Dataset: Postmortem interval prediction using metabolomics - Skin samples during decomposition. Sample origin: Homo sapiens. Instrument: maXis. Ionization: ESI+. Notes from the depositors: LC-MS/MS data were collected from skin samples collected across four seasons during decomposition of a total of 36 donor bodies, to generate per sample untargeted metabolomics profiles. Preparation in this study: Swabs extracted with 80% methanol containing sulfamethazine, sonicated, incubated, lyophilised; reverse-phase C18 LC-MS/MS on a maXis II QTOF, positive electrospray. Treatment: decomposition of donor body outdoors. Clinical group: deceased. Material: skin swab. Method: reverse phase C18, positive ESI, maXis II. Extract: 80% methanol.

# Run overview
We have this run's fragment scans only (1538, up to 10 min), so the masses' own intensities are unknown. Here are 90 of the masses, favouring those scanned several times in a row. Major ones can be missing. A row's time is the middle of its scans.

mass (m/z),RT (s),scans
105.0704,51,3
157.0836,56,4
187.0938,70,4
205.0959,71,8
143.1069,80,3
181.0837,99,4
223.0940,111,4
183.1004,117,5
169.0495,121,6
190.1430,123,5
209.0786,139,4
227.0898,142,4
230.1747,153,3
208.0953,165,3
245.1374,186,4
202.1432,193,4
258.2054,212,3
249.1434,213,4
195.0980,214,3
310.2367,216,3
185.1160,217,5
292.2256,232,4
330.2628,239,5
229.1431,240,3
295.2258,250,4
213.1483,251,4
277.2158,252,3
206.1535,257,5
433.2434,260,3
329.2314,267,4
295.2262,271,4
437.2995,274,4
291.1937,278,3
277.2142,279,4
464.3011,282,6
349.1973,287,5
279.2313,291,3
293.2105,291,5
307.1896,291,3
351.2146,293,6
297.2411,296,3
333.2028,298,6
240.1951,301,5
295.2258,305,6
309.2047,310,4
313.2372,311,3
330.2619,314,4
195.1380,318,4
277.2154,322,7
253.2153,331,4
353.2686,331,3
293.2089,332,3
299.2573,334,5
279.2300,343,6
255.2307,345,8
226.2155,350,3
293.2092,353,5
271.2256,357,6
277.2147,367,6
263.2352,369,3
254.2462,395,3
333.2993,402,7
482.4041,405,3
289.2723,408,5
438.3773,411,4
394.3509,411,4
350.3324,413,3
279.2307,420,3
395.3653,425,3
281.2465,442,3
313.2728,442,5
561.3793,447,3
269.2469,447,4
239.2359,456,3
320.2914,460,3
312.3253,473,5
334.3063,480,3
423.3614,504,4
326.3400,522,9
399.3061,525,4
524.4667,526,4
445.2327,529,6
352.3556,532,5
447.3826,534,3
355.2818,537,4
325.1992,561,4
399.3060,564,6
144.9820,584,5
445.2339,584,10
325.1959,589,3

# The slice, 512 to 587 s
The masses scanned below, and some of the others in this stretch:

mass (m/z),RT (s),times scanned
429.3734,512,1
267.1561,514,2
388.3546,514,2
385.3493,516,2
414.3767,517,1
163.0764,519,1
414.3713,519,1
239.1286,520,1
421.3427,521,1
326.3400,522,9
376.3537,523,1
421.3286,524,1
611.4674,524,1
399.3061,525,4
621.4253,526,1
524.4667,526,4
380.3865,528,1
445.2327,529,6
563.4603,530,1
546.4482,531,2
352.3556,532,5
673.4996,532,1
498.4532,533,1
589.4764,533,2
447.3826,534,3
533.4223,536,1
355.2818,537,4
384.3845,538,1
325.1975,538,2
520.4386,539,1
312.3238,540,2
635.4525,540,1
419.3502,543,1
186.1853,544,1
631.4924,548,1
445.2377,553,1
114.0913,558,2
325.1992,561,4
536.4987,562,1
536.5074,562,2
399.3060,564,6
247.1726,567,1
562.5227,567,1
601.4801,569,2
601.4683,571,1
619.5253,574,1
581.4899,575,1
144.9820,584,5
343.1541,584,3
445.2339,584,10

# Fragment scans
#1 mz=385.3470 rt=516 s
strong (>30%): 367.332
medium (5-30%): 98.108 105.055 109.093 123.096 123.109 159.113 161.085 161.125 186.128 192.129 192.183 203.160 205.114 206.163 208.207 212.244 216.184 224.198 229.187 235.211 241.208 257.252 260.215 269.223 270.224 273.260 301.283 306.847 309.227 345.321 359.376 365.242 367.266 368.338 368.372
Composition C27H45O+; not identified further. This scan alone may not settle the call. Some main peaks are unassigned, so the spectrum may be mixed.

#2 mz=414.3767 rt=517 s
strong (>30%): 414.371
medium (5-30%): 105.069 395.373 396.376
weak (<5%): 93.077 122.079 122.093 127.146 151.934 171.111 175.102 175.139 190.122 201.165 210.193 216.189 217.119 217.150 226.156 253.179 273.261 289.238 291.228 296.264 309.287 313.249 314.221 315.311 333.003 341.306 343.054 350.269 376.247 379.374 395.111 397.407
Tentative composition C28H48NO+. This scan alone may not settle the call.

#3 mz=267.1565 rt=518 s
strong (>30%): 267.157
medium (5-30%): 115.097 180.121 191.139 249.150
Tentative composition C15H23O4+. This scan alone may not settle the call.

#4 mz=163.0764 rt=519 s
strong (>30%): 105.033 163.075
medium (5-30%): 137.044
Composition C10H11O2+; not identified further. This scan alone may not settle the call.
Peak assignments:
  105.033 C7H5O+
  163.075 precursor
Chance of each structure:
  Benzoylacetone, CC(=O)CC(=O)c1ccccc1 as [M+H]+ (0.25)
  Allyl benzoate, C=CCOC(=O)c1ccccc1 as [M+H]+ (0.13)
  3-hydroxypropyl benzoate, O=C(OCCCO)c1ccccc1 as [M+H-H2O]+ (0.03)
  something else (0.59)

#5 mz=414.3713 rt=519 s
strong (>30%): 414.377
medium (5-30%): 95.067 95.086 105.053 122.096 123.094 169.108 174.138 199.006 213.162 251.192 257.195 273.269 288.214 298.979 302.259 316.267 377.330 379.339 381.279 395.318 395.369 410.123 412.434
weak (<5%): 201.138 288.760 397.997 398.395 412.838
Tentative composition C28H48NO+. This scan alone may not settle the call.

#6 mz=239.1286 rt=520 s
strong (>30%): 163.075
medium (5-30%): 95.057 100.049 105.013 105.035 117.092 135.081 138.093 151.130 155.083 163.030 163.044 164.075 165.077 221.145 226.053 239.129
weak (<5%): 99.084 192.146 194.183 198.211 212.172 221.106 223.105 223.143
Ion C13H19O4+, likely [M+H]+ of C13H18O4; structure open. This scan alone may not settle the call.
Peak assignments:
  105.035 C7H5O+
  117.092 C6H13O2+
  135.081 C9H11O+
  163.075 C10H11O2+
  239.129 precursor

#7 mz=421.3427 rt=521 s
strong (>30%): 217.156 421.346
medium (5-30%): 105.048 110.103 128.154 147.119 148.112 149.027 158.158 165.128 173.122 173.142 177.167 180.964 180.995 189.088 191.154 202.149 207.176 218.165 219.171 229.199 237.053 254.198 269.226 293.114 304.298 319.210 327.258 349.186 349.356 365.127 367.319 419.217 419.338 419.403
Tentative composition C30H45O+. This scan alone may not settle the call. Some main peaks are unassigned, so the spectrum may be mixed.

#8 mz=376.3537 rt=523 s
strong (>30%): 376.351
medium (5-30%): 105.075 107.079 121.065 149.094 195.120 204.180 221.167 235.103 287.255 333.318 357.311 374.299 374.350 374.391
Tentative composition C23H47NNaO+. This ion alone may not settle the call.

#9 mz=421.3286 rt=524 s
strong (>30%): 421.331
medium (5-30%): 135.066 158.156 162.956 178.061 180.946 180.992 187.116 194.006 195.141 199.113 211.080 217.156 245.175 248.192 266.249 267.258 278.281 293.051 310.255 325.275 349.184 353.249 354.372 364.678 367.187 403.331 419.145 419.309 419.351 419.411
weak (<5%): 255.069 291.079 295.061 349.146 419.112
Tentative composition C24H46NaO4+. This ion alone may not settle the call.

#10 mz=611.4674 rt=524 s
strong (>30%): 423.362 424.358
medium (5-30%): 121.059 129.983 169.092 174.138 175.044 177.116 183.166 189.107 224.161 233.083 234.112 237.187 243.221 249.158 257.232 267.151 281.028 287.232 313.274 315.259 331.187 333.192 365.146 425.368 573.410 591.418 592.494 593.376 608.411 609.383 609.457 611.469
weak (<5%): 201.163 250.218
Ion C39H63O5+, likely [M+H]+ of C39H62O5; structure open. This scan alone may not settle the call.
Peak assignments:
  201.163 C15H21+
  233.083 C13H13O4+
  237.187 C15H25O2+
  313.274 C19H37O3+
  331.187 C20H27O4+
  423.362 C30H47O+
  611.469 precursor

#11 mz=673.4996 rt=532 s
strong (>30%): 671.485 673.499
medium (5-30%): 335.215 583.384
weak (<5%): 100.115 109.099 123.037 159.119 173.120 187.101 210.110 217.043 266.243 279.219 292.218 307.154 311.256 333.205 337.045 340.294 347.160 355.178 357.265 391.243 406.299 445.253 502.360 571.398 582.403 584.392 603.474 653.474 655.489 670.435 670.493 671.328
Tentative composition C39H70NaO7+. This spectrum alone may not be enough to confirm it.

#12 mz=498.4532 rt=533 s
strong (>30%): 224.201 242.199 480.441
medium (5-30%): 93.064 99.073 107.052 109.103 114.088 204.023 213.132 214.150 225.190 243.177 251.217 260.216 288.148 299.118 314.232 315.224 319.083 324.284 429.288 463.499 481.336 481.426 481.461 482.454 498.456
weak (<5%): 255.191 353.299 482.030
Tentative composition C30H60NO4+.
Peak assignments:
  109.103 C8H13+
  224.201 C14H26NO+
  243.177 C17H23O+
  314.232 C17H32NO4+
  480.441 C30H58NO3+
  481.426 C30H57O4+
  498.456 precursor

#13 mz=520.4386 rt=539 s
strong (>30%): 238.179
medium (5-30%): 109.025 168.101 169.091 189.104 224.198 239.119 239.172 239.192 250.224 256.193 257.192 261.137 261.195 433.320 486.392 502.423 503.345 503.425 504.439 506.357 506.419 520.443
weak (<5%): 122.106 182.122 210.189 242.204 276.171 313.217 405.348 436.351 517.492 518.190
Tentative composition C30H59NNaO4+. This ion alone may not settle the call.
Peak assignments:
  109.025 C4H6NaO2+
  224.198 C12H27NNaO+
  256.193 C14H26NO3+
  257.192 C18H25O+
  502.423 C30H57NNaO3+
  506.419 C29H57NNaO4+

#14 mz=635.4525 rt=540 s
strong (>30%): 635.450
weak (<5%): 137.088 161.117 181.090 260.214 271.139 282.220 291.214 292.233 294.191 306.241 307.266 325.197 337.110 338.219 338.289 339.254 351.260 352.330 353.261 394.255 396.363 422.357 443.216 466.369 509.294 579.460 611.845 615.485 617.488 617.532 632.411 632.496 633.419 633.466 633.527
Tentative composition C35H64NaO8+. This ion alone may not settle the call.

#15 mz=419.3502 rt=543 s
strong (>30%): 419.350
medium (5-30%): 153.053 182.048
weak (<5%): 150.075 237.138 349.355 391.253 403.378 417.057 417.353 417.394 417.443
Tentative composition C27H47O3+. This scan alone may not settle the call.

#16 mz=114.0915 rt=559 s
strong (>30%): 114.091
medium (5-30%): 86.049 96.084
Composition C6H12NO+; not identified further. This scan alone may not settle the call.

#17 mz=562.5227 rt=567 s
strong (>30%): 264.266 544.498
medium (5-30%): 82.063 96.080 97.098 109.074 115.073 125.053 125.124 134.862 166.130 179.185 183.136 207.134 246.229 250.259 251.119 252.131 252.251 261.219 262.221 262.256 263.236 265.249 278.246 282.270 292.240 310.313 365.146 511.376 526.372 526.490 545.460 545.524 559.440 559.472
Tentative composition C36H68NO3+. This scan alone may not settle the call. Some main peaks are unassigned, so the spectrum may be mixed.

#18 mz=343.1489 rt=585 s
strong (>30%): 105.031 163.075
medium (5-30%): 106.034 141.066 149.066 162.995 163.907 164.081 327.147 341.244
Composition C20H23O5+; not identified further. This scan alone may not settle the call. Some main peaks are unassigned, so the spectrum may be mixed.

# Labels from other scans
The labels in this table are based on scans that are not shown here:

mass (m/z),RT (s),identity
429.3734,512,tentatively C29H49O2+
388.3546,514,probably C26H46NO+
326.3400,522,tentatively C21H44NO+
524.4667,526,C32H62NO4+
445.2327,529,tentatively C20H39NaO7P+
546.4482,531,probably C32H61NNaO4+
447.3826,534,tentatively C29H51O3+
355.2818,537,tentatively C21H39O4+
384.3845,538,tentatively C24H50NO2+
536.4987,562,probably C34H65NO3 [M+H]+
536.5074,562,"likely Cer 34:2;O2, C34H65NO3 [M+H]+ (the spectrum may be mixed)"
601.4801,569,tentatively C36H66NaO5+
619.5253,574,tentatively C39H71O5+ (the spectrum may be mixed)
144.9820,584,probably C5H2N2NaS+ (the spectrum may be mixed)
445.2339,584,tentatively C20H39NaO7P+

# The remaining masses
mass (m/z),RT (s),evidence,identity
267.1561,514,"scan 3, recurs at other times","tentatively C15H23O4+ (perhaps background, or a peak's tail)"
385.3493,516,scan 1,probably C27H45O+ (the spectrum may be mixed)
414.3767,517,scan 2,tentatively C28H48NO+
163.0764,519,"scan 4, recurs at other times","probably C10H11O2+ (perhaps background, or a peak's tail)"
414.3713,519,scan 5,tentatively C28H48NO+
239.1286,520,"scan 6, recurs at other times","probably C13H18O4 [M+H]+ (perhaps background, or a peak's tail)"
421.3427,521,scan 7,tentatively C30H45O+ (the spectrum may be mixed)
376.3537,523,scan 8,tentatively C23H47NNaO+
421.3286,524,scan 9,tentatively C24H46NaO4+
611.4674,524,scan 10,probably C39H62O5 [M+H]+
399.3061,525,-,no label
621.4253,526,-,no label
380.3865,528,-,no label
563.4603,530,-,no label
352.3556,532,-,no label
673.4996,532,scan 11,tentatively C39H70NaO7+
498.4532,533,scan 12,tentatively C30H60NO4+
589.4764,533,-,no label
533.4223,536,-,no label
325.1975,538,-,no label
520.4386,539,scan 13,tentatively C30H59NNaO4+
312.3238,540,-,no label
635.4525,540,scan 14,tentatively C35H64NaO8+
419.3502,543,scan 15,tentatively C27H47O3+
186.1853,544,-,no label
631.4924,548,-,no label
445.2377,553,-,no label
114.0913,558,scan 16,probably C6H12NO+
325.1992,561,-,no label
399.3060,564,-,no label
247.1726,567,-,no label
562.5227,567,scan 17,tentatively C36H68NO3+ (the spectrum may be mixed)
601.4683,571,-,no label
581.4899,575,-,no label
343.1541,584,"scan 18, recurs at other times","probably C20H23O5+ (the spectrum may be mixed) (perhaps background, or a peak's tail)"